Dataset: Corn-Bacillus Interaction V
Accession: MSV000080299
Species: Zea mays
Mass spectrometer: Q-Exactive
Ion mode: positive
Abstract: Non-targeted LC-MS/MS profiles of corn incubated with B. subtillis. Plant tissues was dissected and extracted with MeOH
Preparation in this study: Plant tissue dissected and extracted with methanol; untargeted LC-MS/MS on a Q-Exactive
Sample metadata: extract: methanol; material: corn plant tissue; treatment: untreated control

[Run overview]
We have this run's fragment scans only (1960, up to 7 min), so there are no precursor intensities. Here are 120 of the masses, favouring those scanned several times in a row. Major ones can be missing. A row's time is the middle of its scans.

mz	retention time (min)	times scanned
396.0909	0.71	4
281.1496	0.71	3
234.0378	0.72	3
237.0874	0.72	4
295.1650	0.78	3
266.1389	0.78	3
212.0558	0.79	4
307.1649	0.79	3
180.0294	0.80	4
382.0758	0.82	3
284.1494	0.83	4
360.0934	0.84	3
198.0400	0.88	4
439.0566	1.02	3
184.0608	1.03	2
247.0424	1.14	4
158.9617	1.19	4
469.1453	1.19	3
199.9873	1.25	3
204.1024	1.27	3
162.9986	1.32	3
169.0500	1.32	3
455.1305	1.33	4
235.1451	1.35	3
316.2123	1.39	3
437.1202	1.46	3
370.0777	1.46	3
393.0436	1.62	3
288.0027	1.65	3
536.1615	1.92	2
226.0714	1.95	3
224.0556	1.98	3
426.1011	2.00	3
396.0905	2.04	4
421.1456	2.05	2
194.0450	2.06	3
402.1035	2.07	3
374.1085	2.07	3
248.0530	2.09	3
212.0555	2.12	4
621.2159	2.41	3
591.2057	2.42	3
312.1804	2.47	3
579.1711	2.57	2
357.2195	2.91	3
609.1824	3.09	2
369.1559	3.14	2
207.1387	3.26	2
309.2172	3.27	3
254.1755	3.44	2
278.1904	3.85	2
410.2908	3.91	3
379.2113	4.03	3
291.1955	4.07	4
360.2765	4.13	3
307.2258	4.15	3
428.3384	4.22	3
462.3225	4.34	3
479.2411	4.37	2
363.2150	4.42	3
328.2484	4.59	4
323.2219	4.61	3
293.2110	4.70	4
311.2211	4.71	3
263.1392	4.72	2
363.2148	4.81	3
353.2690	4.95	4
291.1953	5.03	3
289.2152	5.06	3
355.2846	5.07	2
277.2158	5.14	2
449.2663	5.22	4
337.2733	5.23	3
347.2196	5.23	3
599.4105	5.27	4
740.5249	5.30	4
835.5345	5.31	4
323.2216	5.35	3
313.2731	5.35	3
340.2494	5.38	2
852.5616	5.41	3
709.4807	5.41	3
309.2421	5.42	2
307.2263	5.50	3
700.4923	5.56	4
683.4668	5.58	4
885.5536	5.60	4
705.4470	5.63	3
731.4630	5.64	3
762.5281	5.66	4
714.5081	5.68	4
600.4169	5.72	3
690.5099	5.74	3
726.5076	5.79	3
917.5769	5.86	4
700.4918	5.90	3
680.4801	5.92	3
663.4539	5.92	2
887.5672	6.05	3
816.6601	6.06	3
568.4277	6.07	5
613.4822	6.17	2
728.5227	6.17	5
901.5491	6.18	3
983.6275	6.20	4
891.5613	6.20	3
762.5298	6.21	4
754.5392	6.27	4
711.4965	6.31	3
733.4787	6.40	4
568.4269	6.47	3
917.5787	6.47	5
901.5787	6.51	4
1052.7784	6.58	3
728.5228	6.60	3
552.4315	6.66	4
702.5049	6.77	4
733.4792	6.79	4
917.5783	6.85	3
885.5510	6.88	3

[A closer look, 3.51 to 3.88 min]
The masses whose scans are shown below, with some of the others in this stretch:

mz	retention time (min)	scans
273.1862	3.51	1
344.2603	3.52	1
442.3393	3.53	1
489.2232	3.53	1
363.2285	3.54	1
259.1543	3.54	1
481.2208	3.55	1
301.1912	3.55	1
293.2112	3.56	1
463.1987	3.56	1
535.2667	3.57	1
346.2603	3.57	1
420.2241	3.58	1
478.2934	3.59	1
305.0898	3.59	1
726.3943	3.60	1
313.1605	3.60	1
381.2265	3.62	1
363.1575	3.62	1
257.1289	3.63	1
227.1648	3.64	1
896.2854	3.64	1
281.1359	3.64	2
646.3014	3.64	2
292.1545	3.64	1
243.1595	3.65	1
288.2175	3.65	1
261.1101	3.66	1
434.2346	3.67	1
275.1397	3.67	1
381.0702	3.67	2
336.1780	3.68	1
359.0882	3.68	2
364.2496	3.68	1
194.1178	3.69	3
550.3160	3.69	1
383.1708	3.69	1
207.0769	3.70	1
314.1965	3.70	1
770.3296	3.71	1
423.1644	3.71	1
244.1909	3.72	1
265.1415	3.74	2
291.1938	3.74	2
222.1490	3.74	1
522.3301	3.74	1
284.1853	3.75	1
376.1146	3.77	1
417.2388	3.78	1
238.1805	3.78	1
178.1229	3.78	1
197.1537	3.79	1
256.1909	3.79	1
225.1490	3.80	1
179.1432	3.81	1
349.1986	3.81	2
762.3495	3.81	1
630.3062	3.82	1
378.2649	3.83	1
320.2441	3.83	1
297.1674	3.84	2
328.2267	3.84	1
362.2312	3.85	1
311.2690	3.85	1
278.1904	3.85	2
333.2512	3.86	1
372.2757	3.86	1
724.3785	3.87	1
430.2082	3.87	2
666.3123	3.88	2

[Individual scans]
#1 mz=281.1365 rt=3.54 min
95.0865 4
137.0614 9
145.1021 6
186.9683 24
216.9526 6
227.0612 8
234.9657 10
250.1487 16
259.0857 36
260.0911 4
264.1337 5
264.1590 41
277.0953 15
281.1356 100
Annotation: Composition C13H22NaO5+; not identified further. This scan alone may not settle the call. Much of the strong signal is not assigned to this ion.

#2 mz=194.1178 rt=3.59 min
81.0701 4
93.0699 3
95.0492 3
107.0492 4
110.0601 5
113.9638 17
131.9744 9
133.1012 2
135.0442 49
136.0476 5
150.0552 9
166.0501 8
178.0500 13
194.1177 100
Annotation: Ion C11H16NO2+, likely [M+H]+ of C11H15NO2; structure open. (p = 0.72).
Peak formulas, by exact mass: 81.0701 C6H9+ | 93.0699 C7H9+ | 95.0492 C6H7O+ loss of C5H9NO | 107.0492 C7H7O+ loss of C4H9NO | 110.0601 C6H8NO+ loss of C5H8O | 133.1012 C10H13+ loss of CH3NO2 | 135.0442 C8H7O2+ loss of C3H9N | 150.0552 C8H8NO2+ loss of C3H8 | 194.1177 precursor

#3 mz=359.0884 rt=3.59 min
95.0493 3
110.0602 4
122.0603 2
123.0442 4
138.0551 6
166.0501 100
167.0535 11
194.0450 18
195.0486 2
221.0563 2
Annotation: Candidate ion formulas, none certain: C12H20N2NaO7S+ 0.45. Small ions: 138.0551 C7H8NO2+.

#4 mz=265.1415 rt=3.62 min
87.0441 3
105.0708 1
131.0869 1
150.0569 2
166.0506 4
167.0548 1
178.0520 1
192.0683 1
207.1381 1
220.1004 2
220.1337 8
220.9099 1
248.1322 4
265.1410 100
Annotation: Composition C13H22NaO4+; not identified further. Another ion of the same compound would help confirm this.

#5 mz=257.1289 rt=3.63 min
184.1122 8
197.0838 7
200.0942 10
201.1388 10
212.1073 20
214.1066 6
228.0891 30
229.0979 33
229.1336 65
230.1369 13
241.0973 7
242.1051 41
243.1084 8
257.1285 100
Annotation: Composition C15H17N2O2+; not identified further. (p = 1.00).
Peak formulas, by exact mass: 184.1122 C13H14N+ loss of C2H3NO2 | 197.0838 C13H11NO+• | 200.0942 C12H12N2O+• | 201.1388 C13H17N2+ loss of C2O2 | 212.1073 C14H14NO+ loss of CH3NO | 228.0891 C13H12N2O2+• | 229.0979 C13H13N2O2+ loss of C2H4 | 229.1336 C14H17N2O+ loss of CO | 241.0973 C14H13N2O2+ loss of CH4 | 242.1051 C14H14N2O2+• | 257.1285 precursor

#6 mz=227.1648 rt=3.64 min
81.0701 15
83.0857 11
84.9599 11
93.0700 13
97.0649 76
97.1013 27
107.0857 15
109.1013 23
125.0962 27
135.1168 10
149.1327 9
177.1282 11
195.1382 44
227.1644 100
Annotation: Composition C13H23O3+; not identified further. (p = 1.00).
Peak formulas, by exact mass: 81.0701 C6H9+ | 83.0857 C6H11+ | 93.0700 C7H9+ | 97.0649 C6H9O+ | 97.1013 C7H13+ | 107.0857 C8H11+ | 109.1013 C8H13+ | 125.0962 C8H13O+ | 135.1168 C10H15+ loss of C3H8O3 | 149.1327 C11H17+ loss of C2H6O3 | 177.1282 C12H17O+ | 195.1382 C12H19O2+ loss of CH4O | 227.1644 precursor

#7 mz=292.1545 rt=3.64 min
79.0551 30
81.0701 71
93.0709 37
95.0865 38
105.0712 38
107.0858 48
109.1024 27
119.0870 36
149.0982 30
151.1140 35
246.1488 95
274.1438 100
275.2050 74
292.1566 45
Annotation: Ion C16H22NO4+, likely [M+H]+ of C16H21NO4; structure open. (p = 0.82).
Peak formulas, by exact mass: 79.0551 C6H7+ | 81.0701 C6H9+ | 93.0709 C7H9+ | 95.0865 C7H11+ | 107.0858 C8H11+ | 246.1488 C15H20NO2+ loss of CH2O2 | 274.1438 C16H20NO3+ loss of H2O | 292.1566 precursor

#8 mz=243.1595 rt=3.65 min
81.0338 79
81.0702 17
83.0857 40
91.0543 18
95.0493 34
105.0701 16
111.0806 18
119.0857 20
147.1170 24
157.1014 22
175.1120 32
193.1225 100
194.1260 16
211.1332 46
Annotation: Ion C13H23O4+, likely [M+H]+ of C13H22O4; structure open. (p = 0.96).
Peak formulas, by exact mass: 81.0338 C5H5O+ | 81.0702 C6H9+ | 83.0857 C6H11+ | 91.0543 C7H7+ | 95.0493 C6H7O+ | 105.0701 C8H9+ | 111.0806 C7H11O+ | 119.0857 C9H11+ | 147.1170 C11H15+ | 157.1014 C12H13+ | 175.1120 C12H15O+ | 193.1225 C12H17O2+ | 211.1332 C12H19O3+ loss of CH4O

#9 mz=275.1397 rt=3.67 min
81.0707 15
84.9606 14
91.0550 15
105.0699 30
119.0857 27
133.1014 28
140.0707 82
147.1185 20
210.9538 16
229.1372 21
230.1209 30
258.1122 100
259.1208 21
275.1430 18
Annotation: Composition C15H19N2O3+; not identified further. (p = 0.98).
Peak formulas, by exact mass: 81.0707 C6H9+ | 91.0550 C7H7+ | 105.0699 C8H9+ | 119.0857 C9H11+ | 133.1014 C10H13+ | 140.0707 C7H10NO2+ | 258.1122 C15H16NO3+ loss of NH3 | 259.1208 C15H17NO3+•

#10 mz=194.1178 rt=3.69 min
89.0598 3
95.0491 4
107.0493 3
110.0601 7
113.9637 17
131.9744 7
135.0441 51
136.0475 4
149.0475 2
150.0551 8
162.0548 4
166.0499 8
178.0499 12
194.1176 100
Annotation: Ion C11H16NO2+, likely [M+H]+ of C11H15NO2; structure open. (p = 0.73).
Peak formulas, by exact mass: 95.0491 C6H7O+ loss of C5H9NO | 107.0493 C7H7O+ loss of C4H9NO | 110.0601 C6H8NO+ loss of C5H8O | 135.0441 C8H7O2+ loss of C3H9N | 150.0551 C8H8NO2+ loss of C3H8 | 194.1176 precursor

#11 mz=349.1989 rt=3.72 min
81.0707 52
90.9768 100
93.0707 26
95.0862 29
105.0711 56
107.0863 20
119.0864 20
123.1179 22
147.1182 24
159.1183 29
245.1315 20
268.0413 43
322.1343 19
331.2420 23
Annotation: Small ions: 119.0864 C9H11+, 107.0863 C8H11+, 95.0862 C7H11+, 93.0707 C7H9+, 81.0707 C6H9+.

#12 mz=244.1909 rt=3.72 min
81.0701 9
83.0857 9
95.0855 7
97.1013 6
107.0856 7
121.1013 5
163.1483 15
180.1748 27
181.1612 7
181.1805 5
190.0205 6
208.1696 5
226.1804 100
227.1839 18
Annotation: Ion C13H26NO3+, likely [M+H]+ of C13H25NO3; structure open. (p = 0.97).
Peak formulas, by exact mass: 81.0701 C6H9+ | 83.0857 C6H11+ | 95.0855 C7H11+ | 97.1013 C7H13+ | 107.0856 C8H11+ | 163.1483 C12H19+ | 180.1748 C12H22N+ loss of CH2O2 + H2O | 208.1696 C13H22NO+ loss of 2 H2O | 226.1804 C13H24NO2+ loss of H2O
Structure candidates for C13H25NO3 [M+H]+, most likely first: 13-amino-13-oxotridecanoic acid, NC(=O)CCCCCCCCCCCC(=O)O (in silico) 21% | other 79%

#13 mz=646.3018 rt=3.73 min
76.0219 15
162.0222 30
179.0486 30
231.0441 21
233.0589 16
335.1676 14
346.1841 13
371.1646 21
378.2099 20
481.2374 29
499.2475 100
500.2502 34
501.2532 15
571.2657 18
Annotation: Unassigned.

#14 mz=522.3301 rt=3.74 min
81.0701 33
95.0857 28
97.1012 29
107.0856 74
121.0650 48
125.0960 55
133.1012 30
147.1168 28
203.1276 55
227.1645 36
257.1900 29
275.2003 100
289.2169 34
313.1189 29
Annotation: Composition C25H48NO10+; not identified further. (p = 0.93).
Peak formulas, by exact mass: 81.0701 C6H9+ | 95.0857 C7H11+ | 97.1012 C7H13+ | 107.0856 C8H11+ | 121.0650 C8H9O+ | 125.0960 C8H13O+ | 133.1012 C10H13+ | 147.1168 C11H15+ | 203.1276 C10H19O4+ | 227.1645 C13H23O3+ | 257.1900 C18H25O+ | 275.2003 C18H27O2+

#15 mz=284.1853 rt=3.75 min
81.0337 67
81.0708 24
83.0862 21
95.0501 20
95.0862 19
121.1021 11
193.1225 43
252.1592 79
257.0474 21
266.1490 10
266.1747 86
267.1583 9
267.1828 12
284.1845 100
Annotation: Composition C15H26NO4+; not identified further. (p = 0.97).
Peak formulas, by exact mass: 81.0337 C5H5O+ | 81.0708 C6H9+ | 83.0862 C6H11+ | 95.0501 C6H7O+ | 95.0862 C7H11+ | 193.1225 C12H17O2+ loss of C3H9NO2 | 252.1592 C14H22NO3+ loss of CH4O | 266.1747 C15H24NO3+ loss of H2O | 267.1583 C15H23O4+ loss of NH3 | 267.1828 C15H25NO3+• | 284.1845 precursor

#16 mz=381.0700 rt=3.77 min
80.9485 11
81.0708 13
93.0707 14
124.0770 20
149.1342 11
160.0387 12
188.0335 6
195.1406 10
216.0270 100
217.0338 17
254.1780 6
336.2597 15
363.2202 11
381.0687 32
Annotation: Small ions: 93.0707 C7H9+, 81.0708 C6H9+.

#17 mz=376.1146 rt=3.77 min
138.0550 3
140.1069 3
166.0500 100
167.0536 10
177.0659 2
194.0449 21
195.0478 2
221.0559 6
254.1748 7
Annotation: Candidate ion formulas, none certain: C17H18N3O7+ 0.85. The first would be C17H17N3O7 as [M+H]+. Assuming C17H18N3O7+: assigned product ions: 221.0559 C10H9N2O4+, 194.0449 C9H8NO4+, 166.0500 C8H8NO3+.

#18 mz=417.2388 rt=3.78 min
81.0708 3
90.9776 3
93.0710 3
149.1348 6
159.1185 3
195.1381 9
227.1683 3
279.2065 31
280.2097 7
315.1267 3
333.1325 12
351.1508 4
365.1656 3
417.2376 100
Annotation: Best ion formula, uncertain: C23H33N2O5+. (p = 0.58).
Peak formulas, by exact mass: 81.0708 C6H9+ | 195.1381 C12H19O2+ | 279.2065 C16H27N2O2+ | 417.2376 precursor
Structure candidates for C23H32N2O5 [M+H]+, most likely first: CC1CCCCC12NC(=O)N(CC(=O)OCC(=O)C13CC4CC(CC(C4)C1)C3)C2=O 29% | CCOC(=O)c1[nH]c(C)c(C(=O)OCC(=O)NCC23CC4CC(CC(C4)C2)C3)c1C 3% | CCOC(=O)C(C(=O)OCC)C(=O)c1cnn(CC23CC4CC(CC(C4)C2)C3)c1C 3% | other 65%

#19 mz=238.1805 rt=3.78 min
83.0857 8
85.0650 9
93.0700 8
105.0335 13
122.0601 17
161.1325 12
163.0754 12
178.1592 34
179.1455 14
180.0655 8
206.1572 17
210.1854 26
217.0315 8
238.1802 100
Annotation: Ion C14H24NO2+, likely [M+H]+ of C14H23NO2; structure open. (p = 0.77).
Peak formulas, by exact mass: 83.0857 C6H11+ | 85.0650 C5H9O+ | 93.0700 C7H9+ | 105.0335 C7H5O+ | 122.0601 C7H8NO+ | 161.1325 C12H17+ loss of C2H7NO2 | 178.1592 C12H20N+ loss of C2H4O2 | 210.1854 C13H24NO+ loss of CO | 238.1802 precursor

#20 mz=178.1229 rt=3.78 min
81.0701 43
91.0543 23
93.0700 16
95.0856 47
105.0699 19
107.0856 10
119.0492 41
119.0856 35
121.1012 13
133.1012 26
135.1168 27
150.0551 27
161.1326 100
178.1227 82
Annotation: Composition C11H16NO+; not identified further. (p = 0.99).
Peak formulas, by exact mass: 81.0701 C6H9+ loss of C5H7NO | 91.0543 C7H7+ loss of C4H9NO | 93.0700 C7H9+ loss of C4H7NO | 95.0856 C7H11+ loss of C4H5NO | 105.0699 C8H9+ loss of C3H7NO | 107.0856 C8H11+ loss of C3H5NO | 119.0492 C8H7O+ loss of C3H9N | 119.0856 C9H11+ loss of C2H5NO | 133.1012 C10H13+ loss of CH3NO | 135.1168 C10H15+ loss of HNCO | 178.1227 precursor

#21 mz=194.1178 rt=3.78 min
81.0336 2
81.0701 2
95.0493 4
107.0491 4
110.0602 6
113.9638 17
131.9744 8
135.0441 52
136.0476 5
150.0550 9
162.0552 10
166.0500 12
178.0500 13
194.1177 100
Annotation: Ion C11H16NO2+, likely [M+H]+ of C11H15NO2; structure open. (p = 0.72).
Peak formulas, by exact mass: 81.0336 C5H5O+ | 81.0701 C6H9+ | 95.0493 C6H7O+ loss of C5H9NO | 107.0491 C7H7O+ loss of C4H9NO | 110.0602 C6H8NO+ loss of C5H8O | 135.0441 C8H7O2+ loss of C3H9N | 150.0550 C8H8NO2+ loss of C3H8 | 194.1177 precursor

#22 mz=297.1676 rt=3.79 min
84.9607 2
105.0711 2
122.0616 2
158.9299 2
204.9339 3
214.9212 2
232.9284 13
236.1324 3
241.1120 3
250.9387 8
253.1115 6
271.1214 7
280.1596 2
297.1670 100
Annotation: Likely inorganic or metal-containing ion. This scan alone may not settle the call. (p = 0.78)

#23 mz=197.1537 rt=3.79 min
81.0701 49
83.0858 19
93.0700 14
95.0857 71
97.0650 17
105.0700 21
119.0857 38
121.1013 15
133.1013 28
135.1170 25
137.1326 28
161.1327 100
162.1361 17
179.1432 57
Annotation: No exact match. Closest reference: 3-hydroxylauric acid, CCCCCCCCCC(O)CC(=O)O ([M+H-H2O]+ 199.1693), shifted by -2.0157 (-H2). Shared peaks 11, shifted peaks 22. Ion formula C12H21O2+. The link is tentative.
Peak formulas, by exact mass: 81.0701 C6H9+ | 83.0858 C6H11+ | 93.0700 C7H9+ | 95.0857 C7H11+ | 97.0650 C6H9O+ | 105.0700 C8H9+ | 119.0857 C9H11+ | 133.1013 C10H13+ | 135.1170 C10H15+ loss of C2H6O2 | 137.1326 C10H17+ loss of C2H4O2 | 161.1327 C12H17+ loss of 2 H2O | 179.1432 C12H19O+ loss of H2O

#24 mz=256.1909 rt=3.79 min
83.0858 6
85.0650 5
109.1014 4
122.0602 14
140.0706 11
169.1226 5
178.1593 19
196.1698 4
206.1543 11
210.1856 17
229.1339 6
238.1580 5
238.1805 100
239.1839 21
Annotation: Ion C14H26NO3+, likely [M+H]+ of C14H25NO3; structure open. (p = 0.93).
Peak formulas, by exact mass: 83.0858 C6H11+ | 85.0650 C5H9O+ | 122.0602 C7H8NO+ | 140.0706 C7H10NO2+ | 169.1226 C10H17O2+ loss of C4H9NO | 178.1593 C12H20N+ loss of C2H6O3 | 206.1543 C13H20NO+ | 210.1856 C13H24NO+ loss of CH2O2 | 238.1805 C14H24NO2+ loss of H2O

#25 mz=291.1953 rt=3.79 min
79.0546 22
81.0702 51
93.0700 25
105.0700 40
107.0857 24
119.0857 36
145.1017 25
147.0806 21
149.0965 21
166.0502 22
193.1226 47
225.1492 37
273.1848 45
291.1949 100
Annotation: Composition C18H27O3+; not identified further. (p = 1.00).
Peak formulas, by exact mass: 79.0546 C6H7+ | 81.0702 C6H9+ | 93.0700 C7H9+ | 105.0700 C8H9+ | 107.0857 C8H11+ | 119.0857 C9H11+ | 145.1017 C11H13+ | 147.0806 C10H11O+ | 149.0965 C10H13O+ | 193.1226 C12H17O2+ loss of C6H10O | 225.1492 C13H21O3+ loss of C5H6 | 273.1848 C18H25O2+ loss of H2O | 291.1949 precursor

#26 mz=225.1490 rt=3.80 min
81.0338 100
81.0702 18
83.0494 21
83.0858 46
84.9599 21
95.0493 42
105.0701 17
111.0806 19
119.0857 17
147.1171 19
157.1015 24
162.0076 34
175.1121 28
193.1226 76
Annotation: Ion C13H21O3+, likely [M+H]+ of C13H20O3; structure open. (p = 0.99).
Peak formulas, by exact mass: 81.0338 C5H5O+ | 81.0702 C6H9+ | 83.0494 C5H7O+ | 83.0858 C6H11+ | 95.0493 C6H7O+ | 105.0701 C8H9+ | 111.0806 C7H11O+ | 119.0857 C9H11+ | 147.1171 C11H15+ loss of C2H6O3 | 157.1015 C12H13+ | 175.1121 C12H15O+ | 193.1226 C12H17O2+ loss of CH4O
Structure candidates for C13H20O3 [M+H]+, most likely first: methyl 8-(furan-2-yl)octanoate, COC(=O)CCCCCCCc1ccco1 35% | other 65%

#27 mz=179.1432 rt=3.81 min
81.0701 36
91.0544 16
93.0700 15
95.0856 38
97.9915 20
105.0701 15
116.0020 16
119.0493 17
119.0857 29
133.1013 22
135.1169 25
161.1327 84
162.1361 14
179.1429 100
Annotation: Ion C12H19O+, likely [M+H]+ of C12H18O; structure open. (p = 0.83).
Peak formulas, by exact mass: 81.0701 C6H9+ loss of C6H10O | 91.0544 C7H7+ loss of C5H12O | 93.0700 C7H9+ loss of C5H10O | 95.0856 C7H11+ loss of C5H8O | 105.0701 C8H9+ loss of C4H10O | 119.0857 C9H11+ loss of C3H8O | 133.1013 C10H13+ loss of C2H6O | 135.1169 C10H15+ loss of C2H4O | 161.1327 C12H17+ loss of H2O | 179.1429 precursor

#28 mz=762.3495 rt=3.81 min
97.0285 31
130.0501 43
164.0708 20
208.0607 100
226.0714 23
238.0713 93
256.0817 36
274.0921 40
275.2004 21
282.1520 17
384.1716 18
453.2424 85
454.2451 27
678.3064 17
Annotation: Small ions: 130.0501 C5H8NO3+, 97.0285 C5H5O2+.

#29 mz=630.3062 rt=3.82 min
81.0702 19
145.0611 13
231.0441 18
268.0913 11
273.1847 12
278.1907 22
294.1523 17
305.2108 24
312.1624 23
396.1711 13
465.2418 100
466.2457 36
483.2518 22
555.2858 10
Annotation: Small ions: 145.0611 C5H9N2O3+, 81.0702 C6H9+.

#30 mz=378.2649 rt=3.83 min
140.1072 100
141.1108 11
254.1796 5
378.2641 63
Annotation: Best ion formula, uncertain: C22H36NO4+. This scan alone may not settle the call. (p = 0.71).
Peak formulas, by exact mass: 140.1072 C8H14NO+ | 378.2641 precursor

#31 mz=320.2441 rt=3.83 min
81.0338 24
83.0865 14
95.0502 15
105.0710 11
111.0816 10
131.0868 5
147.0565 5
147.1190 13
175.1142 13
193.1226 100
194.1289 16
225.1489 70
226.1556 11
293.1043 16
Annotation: Candidate ion formulas, none certain: C16H34NO5+ 0.11. Small ions: 81.0338 C5H5O+.

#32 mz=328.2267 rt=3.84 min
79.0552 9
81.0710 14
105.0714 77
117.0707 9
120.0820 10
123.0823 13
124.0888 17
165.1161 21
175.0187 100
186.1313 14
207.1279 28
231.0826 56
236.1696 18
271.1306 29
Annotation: Small ions: 117.0707 C9H9+.

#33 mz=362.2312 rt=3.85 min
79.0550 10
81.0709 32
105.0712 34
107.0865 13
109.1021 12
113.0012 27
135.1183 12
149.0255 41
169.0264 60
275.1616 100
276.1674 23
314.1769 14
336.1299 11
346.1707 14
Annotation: Small ions: 109.1021 C8H13+, 79.0550 C6H7+.

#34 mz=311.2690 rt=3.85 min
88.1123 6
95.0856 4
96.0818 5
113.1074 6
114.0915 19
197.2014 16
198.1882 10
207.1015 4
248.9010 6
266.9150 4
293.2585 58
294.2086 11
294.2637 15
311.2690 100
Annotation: Candidate ion formulas, none certain: C18H35N2O2+ 0.89. The first would be C18H34N2O2 as [M+H]+. Assuming C18H35N2O2+: fragment formulas: 293.2585 C18H33N2O+, 197.2014 C12H25N2+, 114.0915 C6H12NO+, 113.1074 C6H13N2+, 96.0818 C6H10N+, 95.0856 C7H11+, 88.1123 C5H14N+. Neutral losses: H2O to 293.2585.

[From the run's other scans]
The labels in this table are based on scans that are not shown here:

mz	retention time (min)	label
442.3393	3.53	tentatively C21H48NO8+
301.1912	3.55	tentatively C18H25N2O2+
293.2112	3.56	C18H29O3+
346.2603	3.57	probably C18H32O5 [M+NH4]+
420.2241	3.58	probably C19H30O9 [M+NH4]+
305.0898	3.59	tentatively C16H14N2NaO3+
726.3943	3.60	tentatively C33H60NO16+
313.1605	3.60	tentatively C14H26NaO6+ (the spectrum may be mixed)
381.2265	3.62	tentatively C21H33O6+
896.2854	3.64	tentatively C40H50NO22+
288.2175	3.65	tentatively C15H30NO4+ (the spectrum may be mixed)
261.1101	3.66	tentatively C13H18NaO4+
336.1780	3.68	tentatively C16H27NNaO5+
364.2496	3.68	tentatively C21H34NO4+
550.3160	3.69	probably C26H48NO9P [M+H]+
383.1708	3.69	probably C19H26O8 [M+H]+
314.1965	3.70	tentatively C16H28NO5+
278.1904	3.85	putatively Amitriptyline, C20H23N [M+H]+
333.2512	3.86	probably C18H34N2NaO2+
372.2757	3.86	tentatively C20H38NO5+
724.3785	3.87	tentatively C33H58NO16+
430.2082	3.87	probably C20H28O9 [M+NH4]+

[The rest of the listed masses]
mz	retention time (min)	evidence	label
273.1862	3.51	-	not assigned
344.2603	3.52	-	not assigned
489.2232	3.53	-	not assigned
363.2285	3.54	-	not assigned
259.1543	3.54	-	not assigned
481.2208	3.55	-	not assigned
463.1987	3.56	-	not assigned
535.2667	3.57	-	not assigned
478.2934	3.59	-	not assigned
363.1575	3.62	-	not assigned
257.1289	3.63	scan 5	C15H17N2O2+
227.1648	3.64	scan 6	C13H23O3+
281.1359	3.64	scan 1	probably C13H22NaO5+ (the spectrum may be mixed)
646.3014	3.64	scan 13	not assigned
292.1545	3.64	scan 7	probably C16H21NO4 [M+H]+
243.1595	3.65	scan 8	probably C13H22O4 [M+H]+
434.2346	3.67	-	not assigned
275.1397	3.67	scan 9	C15H19N2O3+
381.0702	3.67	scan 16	not assigned
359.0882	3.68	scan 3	not assigned
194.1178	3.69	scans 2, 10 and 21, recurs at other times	probably C11H15NO2 [M+H]+ (perhaps background, or a peak's tail)
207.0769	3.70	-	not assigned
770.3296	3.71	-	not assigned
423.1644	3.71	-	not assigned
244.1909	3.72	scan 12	probably C13H25NO3 [M+H]+
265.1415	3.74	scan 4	probably C13H22NaO4+
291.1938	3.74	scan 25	C18H27O3+
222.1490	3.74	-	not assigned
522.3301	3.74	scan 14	C25H48NO10+
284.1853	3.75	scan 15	C15H26NO4+
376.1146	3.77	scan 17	not assigned
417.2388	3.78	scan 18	tentatively C23H33N2O5+
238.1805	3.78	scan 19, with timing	probably [M+H-H2O]+ of the molecule that gives 256.1909 (C14H25NO3)
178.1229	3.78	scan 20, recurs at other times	C11H16NO+ (perhaps background, or a peak's tail)
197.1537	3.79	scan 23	C12H21O2+
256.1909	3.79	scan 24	probably C14H25NO3 [M+H]+
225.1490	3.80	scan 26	probably C13H20O3 [M+H]+
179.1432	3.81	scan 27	probably C12H18O [M+H]+
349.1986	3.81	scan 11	not assigned
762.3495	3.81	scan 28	not assigned
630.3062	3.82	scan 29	not assigned
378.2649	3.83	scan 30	tentatively C22H36NO4+
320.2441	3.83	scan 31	not assigned
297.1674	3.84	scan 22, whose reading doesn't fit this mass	not assigned
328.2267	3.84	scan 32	not assigned
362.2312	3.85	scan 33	not assigned
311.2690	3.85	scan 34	not assigned
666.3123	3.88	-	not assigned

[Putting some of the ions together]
- At 3.79 min, 2 masses probably come from one molecule, C14H25NO3: 256.1909 [M+H]+ and 238.1805 [M+H-H2O]+.